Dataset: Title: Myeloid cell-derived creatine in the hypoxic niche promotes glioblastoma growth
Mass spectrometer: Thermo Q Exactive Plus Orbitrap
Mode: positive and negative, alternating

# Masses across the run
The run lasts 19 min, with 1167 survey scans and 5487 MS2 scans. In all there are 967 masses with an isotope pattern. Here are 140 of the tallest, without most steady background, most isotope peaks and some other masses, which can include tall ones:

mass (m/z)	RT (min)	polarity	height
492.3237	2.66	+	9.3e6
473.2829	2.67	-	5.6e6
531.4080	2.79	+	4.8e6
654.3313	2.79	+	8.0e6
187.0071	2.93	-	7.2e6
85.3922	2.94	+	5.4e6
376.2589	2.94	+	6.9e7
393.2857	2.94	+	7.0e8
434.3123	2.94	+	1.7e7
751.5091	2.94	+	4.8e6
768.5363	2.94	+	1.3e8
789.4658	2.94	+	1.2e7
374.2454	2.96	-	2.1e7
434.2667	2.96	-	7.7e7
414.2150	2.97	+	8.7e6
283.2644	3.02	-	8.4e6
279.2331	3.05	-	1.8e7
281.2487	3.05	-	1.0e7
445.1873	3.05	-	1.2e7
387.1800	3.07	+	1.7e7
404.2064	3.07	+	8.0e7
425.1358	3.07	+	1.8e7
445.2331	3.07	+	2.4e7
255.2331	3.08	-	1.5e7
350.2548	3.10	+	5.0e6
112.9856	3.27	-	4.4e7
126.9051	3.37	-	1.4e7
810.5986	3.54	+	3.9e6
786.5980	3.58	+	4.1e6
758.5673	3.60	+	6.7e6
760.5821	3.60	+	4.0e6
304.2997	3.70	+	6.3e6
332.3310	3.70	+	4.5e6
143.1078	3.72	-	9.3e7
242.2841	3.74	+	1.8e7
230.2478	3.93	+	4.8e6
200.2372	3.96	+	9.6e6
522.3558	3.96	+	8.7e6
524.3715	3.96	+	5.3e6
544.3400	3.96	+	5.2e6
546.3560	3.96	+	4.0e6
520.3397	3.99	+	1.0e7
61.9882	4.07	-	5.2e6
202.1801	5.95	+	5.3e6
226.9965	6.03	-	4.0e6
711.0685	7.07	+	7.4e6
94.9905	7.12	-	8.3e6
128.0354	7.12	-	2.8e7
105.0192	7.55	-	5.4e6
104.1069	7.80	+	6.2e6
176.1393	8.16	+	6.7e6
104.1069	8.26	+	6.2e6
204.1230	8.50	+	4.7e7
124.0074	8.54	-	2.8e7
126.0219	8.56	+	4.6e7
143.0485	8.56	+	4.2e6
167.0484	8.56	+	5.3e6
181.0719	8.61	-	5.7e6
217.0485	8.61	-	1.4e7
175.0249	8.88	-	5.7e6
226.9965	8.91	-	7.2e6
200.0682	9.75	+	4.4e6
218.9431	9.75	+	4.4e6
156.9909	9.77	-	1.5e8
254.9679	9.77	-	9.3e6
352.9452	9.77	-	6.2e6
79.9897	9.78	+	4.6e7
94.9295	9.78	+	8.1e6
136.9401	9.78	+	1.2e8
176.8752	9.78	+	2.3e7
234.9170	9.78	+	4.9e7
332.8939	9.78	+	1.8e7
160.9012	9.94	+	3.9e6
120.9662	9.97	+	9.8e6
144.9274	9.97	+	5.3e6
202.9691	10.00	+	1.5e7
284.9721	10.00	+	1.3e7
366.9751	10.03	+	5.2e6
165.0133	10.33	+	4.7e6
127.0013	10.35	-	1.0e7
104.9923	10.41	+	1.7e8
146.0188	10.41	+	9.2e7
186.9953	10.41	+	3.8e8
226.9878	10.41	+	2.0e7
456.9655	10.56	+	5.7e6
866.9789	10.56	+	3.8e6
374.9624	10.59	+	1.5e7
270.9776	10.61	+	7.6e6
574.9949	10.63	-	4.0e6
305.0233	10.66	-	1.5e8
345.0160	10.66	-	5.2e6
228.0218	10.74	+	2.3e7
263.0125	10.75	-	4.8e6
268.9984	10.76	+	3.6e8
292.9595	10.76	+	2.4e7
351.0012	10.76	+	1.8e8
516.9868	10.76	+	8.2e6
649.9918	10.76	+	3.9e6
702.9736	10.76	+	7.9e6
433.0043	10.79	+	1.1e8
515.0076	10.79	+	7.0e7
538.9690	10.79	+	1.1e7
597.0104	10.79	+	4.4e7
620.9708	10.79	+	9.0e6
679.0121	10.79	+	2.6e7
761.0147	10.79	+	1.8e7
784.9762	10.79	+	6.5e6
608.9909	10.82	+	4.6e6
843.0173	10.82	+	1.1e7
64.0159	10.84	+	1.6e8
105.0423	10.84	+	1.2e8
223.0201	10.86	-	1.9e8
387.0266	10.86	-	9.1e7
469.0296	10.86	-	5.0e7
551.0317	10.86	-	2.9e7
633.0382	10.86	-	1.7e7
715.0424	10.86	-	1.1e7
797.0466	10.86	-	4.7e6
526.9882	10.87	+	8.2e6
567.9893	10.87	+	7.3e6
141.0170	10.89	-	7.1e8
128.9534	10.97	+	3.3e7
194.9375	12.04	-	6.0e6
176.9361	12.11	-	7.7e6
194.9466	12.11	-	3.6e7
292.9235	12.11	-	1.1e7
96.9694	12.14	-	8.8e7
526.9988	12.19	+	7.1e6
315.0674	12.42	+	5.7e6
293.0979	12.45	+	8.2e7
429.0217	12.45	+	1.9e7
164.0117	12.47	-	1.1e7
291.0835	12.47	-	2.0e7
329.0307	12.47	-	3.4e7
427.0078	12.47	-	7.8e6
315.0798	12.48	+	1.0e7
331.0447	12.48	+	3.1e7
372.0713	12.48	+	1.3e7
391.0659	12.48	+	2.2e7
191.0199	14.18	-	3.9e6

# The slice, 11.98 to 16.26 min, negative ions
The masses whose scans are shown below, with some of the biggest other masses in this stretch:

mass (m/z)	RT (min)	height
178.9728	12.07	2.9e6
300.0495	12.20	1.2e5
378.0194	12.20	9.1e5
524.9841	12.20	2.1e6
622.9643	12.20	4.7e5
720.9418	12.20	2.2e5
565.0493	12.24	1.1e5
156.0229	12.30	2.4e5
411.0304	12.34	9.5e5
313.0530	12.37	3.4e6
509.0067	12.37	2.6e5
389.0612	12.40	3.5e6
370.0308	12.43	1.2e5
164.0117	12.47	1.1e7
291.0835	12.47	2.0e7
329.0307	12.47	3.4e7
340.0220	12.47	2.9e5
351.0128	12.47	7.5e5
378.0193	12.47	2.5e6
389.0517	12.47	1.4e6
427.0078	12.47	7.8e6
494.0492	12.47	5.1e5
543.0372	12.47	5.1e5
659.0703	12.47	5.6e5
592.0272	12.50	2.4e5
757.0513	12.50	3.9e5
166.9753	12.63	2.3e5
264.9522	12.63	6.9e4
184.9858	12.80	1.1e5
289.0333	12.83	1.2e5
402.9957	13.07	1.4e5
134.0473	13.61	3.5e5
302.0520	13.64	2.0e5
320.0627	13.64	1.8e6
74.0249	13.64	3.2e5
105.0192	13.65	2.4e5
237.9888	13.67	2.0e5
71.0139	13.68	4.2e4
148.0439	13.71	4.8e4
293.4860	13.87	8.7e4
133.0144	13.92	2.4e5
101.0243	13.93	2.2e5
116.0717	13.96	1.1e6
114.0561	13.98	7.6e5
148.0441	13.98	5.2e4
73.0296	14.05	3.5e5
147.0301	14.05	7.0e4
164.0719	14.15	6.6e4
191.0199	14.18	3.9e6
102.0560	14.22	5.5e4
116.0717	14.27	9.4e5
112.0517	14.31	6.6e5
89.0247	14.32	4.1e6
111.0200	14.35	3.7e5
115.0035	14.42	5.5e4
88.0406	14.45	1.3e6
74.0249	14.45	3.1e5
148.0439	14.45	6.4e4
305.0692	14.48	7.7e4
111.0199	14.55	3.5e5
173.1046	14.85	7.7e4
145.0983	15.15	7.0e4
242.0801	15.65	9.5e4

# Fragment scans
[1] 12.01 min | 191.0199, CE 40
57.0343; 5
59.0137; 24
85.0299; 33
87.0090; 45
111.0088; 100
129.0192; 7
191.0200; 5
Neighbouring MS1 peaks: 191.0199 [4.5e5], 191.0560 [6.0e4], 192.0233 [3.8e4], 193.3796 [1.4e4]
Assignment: Level 2: Citric acid | C6H8O7 | [M-H]- | O=C(O)CC(O)(CC(=O)O)C(=O)O. (Carboxylic acids and derivatives).
Peak assignments:
  m/z 57.0343 C3H5O-
  m/z 59.0137 C2H3O2- acetate or sugar cross-ring ion
  m/z 85.0299 C4H5O2-
  m/z 87.0090 C3H3O3-
  m/z 111.0088 C5H3O3-
  m/z 129.0192 C5H5O4-
  m/z 191.0200 C6H7O7- precursor

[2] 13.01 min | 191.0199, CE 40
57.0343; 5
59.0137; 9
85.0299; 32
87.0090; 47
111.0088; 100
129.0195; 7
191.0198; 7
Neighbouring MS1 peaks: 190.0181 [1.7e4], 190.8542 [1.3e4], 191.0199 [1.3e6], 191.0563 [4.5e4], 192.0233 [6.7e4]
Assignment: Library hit: Citric acid; C6H8O7; [M-H]-; O=C(O)CC(O)(CC(=O)O)C(=O)O. Class: Carboxylic acids and derivatives.
Peak assignments:
  m/z 57.0343 C3H5O-
  m/z 85.0299 C4H5O2-
  m/z 87.0090 C3H3O3-
  m/z 111.0088 C5H3O3-
  m/z 129.0195 C5H5O4-
  m/z 191.0198 C6H7O7- precursor

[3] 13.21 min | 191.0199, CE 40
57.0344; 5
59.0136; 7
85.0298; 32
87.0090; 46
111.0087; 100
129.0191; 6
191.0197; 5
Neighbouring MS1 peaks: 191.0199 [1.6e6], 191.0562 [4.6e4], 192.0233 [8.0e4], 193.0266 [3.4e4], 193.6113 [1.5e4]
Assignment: [M-H]- of Citric acid (C6H8O7); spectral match. C(C(=O)O)C(O)(CC(=O)O)C(=O)O Regioisomers cannot be ruled out by MS2. Class: Organic acids and derivatives / Carboxylic acids and derivatives.
Peak assignments:
  m/z 57.0344 C3H5O-
  m/z 85.0298 C4H5O2-
  m/z 87.0090 C3H3O3-
  m/z 111.0087 C5H3O3-
  m/z 129.0191 C5H5O4-
  m/z 191.0197 C6H7O7- precursor

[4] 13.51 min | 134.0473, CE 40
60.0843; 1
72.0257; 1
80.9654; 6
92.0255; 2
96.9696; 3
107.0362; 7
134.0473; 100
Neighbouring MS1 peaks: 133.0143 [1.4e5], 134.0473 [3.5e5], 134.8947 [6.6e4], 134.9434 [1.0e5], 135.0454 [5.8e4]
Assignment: Composition C5H4N5-; not identified further.

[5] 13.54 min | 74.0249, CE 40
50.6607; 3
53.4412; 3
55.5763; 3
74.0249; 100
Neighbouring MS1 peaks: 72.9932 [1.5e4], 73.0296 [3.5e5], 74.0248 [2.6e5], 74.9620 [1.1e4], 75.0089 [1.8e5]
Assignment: Tentative composition C2H4NO2-. A better scan would help confirm this.

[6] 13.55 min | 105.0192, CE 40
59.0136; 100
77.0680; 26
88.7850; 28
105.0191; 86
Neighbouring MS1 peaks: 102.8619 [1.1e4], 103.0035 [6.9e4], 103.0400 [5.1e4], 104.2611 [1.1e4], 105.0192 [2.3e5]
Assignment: Composition C3H5O4-; not identified further. A better scan would help confirm this. (p = 0.98).
Peak assignments:
  m/z 59.0136 C2H3O2-
  m/z 105.0191 C3H5O4- precursor

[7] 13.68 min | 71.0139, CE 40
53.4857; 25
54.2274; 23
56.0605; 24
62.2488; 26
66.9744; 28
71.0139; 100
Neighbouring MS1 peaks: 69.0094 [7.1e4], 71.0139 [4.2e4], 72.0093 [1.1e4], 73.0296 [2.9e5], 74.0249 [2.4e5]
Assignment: Composition C3H3O2-; not identified further. Possibly formed in the source.

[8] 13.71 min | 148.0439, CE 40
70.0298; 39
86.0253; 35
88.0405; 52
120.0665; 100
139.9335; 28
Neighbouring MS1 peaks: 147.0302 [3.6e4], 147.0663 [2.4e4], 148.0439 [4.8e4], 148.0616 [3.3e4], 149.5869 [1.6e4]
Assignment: Composition C5H10NO2S-; not identified further. Much of the strong signal is not assigned to this ion.

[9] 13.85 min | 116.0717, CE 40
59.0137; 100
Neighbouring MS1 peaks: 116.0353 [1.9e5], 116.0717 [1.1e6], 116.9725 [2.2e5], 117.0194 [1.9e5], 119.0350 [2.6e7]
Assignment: Composition C5H10NO2-; not identified further. (p = 1.00).
Peak assignments:
  m/z 59.0137 C2H3O2-

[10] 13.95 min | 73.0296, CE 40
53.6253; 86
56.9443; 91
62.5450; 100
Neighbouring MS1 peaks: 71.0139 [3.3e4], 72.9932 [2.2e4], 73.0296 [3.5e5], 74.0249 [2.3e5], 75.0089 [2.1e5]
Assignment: Composition C3H5O2-; not identified further. Possibly formed in the source. Much of the strong signal is not assigned to this ion.

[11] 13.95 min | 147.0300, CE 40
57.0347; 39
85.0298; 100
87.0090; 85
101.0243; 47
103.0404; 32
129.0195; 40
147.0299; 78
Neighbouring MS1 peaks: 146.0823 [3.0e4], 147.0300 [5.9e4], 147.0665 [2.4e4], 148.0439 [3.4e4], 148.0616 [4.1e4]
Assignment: Citramalic acid, C5H8O5, [M-H]-, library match (level 2). SMILES CC(O)(CC(=O)O)C(=O)O The isomer 3-Hydroxyglutaric acid (O=C(O)CC(O)CC(=O)O) fits about as well. Compound class: Lipids and lipid-like molecules / Fatty Acyls.
Peak assignments:
  m/z 57.0347 C3H5O-
  m/z 85.0298 C4H5O2-
  m/z 87.0090 C3H3O3-
  m/z 101.0243 C4H5O3-
  m/z 103.0404 C4H7O3-
  m/z 129.0195 C5H5O4-
  m/z 147.0299 C5H7O5- precursor

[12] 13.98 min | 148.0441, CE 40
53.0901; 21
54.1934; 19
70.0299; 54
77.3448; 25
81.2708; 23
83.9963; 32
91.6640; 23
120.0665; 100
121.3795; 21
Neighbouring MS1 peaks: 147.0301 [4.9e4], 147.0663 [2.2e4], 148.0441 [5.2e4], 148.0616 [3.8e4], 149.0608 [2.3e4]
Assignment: Composition C5H10NO2S-; not identified further. A better scan would help confirm this. Much of the strong signal is not assigned to this ion.

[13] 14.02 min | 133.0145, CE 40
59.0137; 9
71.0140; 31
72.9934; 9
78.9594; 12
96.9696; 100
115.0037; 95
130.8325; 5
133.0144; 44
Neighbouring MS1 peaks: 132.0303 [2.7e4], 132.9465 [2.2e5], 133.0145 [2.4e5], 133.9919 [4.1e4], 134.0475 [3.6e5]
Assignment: Composition C4H5O5-; not identified further. (p = 1.00).
Peak assignments:
  m/z 59.0137 C2H3O2-
  m/z 71.0140 C3H3O2-
  m/z 72.9934 C2HO3-
  m/z 115.0037 C4H3O4-
  m/z 133.0144 C4H5O5- precursor

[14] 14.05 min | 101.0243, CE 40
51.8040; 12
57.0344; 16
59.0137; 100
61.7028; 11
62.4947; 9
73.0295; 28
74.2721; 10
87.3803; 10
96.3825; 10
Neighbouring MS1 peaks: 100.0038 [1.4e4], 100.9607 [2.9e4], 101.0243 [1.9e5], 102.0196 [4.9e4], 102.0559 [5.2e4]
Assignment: Composition C4H5O3-; not identified further. (p = 1.00).
Peak assignments:
  m/z 57.0344 C3H5O-
  m/z 59.0137 C2H3O2-
  m/z 73.0295 C3H5O2-

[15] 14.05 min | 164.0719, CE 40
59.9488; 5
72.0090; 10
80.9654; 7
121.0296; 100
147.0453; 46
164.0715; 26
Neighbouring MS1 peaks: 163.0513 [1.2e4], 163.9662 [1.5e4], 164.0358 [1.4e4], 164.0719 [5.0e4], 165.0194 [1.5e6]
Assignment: [M-H]- of C9H11NO2; best candidate, uncertain: Phenylalanine, NC(Cc1ccccc1)C(=O)O. (p = 0.54).
Peak assignments:
  m/z 72.0090 C2H2NO2-
  m/z 121.0296 C7H5O2-
  m/z 147.0453 C9H7O2-
  m/z 164.0715 C9H10NO2- precursor
Candidates for C9H11NO2 [M-H]-, with the chance of each:
  Phenylalanine, NC(Cc1ccccc1)C(=O)O: 54%
  not listed: 46%

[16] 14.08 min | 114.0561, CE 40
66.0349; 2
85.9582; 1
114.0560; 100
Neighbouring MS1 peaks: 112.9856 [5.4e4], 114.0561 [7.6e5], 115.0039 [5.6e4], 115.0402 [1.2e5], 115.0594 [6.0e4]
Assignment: Likely formula C5H9NO2 ([M-H]-, ion C5H8NO2-). A better scan would help confirm this. (p = 0.84).
Peak assignments:
  m/z 66.0349 C4H4N-
  m/z 114.0560 C5H8NO2- precursor
Candidates for C5H9NO2 [M-H]-, with the chance of each:
  N-Methyldiacetamide, CC(=O)N(C)C(C)=O: 12%
  2-(prop-1-en-2-ylamino)acetic acid, C=C(C)NCC(=O)O: 8%
  N-hydroxy-N-prop-1-en-2-ylacetamide, C=C(C)N(O)C(C)=O: 3%
  N-(2-oxopropyl)acetamide, CC(=O)CNC(C)=O: 3%
  not listed: 74%

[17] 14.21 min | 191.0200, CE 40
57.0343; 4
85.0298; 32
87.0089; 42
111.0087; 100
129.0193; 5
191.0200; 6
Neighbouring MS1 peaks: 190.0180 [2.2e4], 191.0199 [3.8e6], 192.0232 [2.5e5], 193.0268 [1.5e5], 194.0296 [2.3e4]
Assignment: [M-H]- of Citric acid (C6H8O7); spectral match. C(=O)(O)CC(O)(CC(=O)O)C(=O)O. Compound class: Carboxylic acids and derivatives.
Peak assignments:
  m/z 57.0343 C3H5O-
  m/z 85.0298 C4H5O2-
  m/z 87.0089 C3H3O3-
  m/z 111.0087 C5H3O3-
  m/z 129.0193 C5H5O4-
  m/z 191.0200 C6H7O7- precursor

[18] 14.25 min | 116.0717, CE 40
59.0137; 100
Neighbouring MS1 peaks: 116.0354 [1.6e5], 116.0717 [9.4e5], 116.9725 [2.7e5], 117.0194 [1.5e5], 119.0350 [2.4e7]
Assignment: Composition C5H10NO2-; not identified further. (p = 1.00).
Peak assignments:
  m/z 59.0137 C2H3O2-

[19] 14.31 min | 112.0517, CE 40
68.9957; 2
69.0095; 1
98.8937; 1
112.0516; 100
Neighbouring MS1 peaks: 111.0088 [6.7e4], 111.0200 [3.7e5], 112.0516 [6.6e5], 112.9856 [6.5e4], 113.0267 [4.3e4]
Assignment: Tentative composition C4H6N3O-.

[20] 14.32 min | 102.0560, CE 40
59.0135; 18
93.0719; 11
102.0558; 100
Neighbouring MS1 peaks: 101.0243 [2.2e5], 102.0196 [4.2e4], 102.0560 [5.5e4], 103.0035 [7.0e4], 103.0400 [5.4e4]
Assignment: Likely formula C4H9NO2 ([M-H]-, ion C4H8NO2-). A better scan would help confirm this. (p = 0.82).
Peak assignments:
  m/z 59.0135 C2H3O2-
  m/z 102.0558 C4H8NO2- precursor

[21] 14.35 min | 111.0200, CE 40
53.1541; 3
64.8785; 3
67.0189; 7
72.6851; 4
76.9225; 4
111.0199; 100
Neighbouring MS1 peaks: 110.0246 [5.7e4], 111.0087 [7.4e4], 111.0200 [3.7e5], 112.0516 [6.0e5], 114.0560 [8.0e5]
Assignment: Composition C4H3N2O2-; not identified further. A better scan would help confirm this.

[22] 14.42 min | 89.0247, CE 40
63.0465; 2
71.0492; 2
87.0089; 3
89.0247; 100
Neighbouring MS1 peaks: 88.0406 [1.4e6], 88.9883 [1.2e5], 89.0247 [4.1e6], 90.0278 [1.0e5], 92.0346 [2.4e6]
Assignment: Tentative composition C3H5O3-.

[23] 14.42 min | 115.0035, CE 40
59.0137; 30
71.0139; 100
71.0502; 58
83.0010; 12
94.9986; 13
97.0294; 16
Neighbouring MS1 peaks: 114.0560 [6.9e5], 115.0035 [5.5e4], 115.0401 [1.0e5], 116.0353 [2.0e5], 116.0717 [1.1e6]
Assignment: Composition C4H3O4-; not identified further. A better scan would help confirm this. (p = 0.98) The spectrum may be mixed.
Peak assignments:
  m/z 59.0137 C2H3O2-
  m/z 71.0139 C3H3O2-

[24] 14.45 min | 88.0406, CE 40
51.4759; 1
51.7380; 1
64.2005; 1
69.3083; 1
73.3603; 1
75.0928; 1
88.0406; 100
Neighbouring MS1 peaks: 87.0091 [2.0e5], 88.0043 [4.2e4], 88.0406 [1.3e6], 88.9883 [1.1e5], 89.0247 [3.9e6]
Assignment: Tentative composition C3H6NO2-. Possibly formed in the source.

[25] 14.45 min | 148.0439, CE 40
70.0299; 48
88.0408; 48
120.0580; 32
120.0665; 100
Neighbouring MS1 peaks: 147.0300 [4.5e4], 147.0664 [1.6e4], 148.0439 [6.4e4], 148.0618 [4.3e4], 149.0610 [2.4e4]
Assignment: Composition C5H10NO2S-; not identified further. Much of the strong signal is not assigned to this ion.

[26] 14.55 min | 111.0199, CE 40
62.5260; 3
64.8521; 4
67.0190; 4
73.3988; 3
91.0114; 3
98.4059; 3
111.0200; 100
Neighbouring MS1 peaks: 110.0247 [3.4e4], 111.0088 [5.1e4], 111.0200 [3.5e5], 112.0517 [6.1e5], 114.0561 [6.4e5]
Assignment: Likely formula C4H4N2O2 ([M-H]-, ion C4H3N2O2-).

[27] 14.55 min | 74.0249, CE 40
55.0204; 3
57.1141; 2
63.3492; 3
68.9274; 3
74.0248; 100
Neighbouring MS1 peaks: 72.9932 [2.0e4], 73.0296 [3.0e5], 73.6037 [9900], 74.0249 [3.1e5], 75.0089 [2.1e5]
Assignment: Tentative composition C2H4NO2-. Possibly formed in the source.

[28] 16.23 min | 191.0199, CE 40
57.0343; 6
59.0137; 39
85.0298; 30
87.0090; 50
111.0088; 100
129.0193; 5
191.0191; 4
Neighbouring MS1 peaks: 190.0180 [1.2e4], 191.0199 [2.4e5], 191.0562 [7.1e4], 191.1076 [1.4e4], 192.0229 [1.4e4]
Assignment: Level 2: Citric acid | C6H8O7 | [M-H]- | C(=O)(O)CC(O)(CC(=O)O)C(=O)O. Belongs to Carboxylic acids and derivatives.
Peak assignments:
  m/z 57.0343 C3H5O-
  m/z 59.0137 C2H3O2- acetate or sugar cross-ring ion
  m/z 85.0298 C4H5O2-
  m/z 87.0090 C3H3O3-
  m/z 111.0088 C5H3O3-
  m/z 129.0193 C5H5O4-
  m/z 191.0191 C6H7O7- precursor

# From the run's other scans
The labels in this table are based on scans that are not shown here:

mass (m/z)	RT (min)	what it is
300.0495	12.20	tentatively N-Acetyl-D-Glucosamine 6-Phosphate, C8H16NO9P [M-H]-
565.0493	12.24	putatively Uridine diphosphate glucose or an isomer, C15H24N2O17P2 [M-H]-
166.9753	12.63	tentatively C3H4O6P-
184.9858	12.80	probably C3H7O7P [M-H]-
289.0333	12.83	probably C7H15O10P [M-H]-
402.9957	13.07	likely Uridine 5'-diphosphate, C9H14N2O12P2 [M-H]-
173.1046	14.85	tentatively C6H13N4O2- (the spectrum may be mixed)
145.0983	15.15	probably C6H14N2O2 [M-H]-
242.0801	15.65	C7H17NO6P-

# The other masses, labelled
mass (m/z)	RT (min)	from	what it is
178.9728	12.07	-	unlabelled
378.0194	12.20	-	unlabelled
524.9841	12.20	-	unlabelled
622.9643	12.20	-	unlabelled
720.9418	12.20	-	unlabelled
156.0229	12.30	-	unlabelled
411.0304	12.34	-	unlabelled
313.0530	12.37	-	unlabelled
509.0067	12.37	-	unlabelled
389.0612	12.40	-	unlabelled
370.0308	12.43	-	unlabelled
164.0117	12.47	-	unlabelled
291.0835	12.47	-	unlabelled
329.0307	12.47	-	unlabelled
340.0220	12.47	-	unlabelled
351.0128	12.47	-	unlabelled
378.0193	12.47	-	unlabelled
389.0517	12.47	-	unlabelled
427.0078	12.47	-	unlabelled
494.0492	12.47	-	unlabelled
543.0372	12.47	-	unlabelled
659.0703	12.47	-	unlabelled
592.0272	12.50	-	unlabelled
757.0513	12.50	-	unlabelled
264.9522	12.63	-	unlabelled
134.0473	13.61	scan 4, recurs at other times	probably C5H4N5- (perhaps background, or a peak's tail)
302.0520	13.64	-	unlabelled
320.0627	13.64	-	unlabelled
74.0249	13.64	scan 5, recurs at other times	tentatively C2H4NO2- (perhaps background, or a peak's tail)
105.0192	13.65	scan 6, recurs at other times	probably C3H5O4- (perhaps background, or a peak's tail)
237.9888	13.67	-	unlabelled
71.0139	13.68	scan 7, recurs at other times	probably C3H3O2- (perhaps background, or a peak's tail)
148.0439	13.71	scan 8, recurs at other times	probably C5H10NO2S- (the spectrum may be mixed) (perhaps background, or a peak's tail)
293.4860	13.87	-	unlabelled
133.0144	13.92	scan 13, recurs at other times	C4H5O5- (perhaps background, or a peak's tail)
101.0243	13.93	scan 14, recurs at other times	C4H5O3- (perhaps background, or a peak's tail)
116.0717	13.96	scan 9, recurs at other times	C5H10NO2- (perhaps background, or a peak's tail)
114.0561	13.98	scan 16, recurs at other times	probably C5H9NO2 [M-H]- (perhaps background, or a peak's tail)
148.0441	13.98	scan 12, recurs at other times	probably C5H10NO2S- (the spectrum may be mixed) (perhaps background, or a peak's tail)
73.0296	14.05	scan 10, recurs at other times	probably C3H5O2- (the spectrum may be mixed) (perhaps background, or a peak's tail)
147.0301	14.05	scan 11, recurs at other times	putatively Citramalic acid or an isomer, C5H8O5 [M-H]- (perhaps background, or a peak's tail)
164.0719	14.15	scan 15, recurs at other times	tentatively Phenylalanine, C9H11NO2 [M-H]- (perhaps background, or a peak's tail)
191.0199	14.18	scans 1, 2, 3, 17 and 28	putatively Citric acid, C6H8O7 [M-H]-
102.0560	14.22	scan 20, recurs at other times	probably C4H9NO2 [M-H]- (perhaps background, or a peak's tail)
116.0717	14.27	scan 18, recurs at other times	C5H10NO2- (perhaps background, or a peak's tail)
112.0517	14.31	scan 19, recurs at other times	tentatively C4H6N3O- (perhaps background, or a peak's tail)
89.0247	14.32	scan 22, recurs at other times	tentatively C3H5O3- (perhaps background, or a peak's tail)
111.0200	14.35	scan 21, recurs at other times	probably C4H3N2O2- (perhaps background, or a peak's tail)
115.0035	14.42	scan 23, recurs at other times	probably C4H3O4- (the spectrum may be mixed) (perhaps background, or a peak's tail)
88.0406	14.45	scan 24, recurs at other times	tentatively C3H6NO2- (perhaps background, or a peak's tail)
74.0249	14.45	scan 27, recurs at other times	tentatively C2H4NO2- (perhaps background, or a peak's tail)
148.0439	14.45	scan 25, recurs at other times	probably C5H10NO2S- (the spectrum may be mixed) (perhaps background, or a peak's tail)
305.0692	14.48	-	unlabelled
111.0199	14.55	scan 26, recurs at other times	probably C4H4N2O2 [M-H]- (perhaps background, or a peak's tail)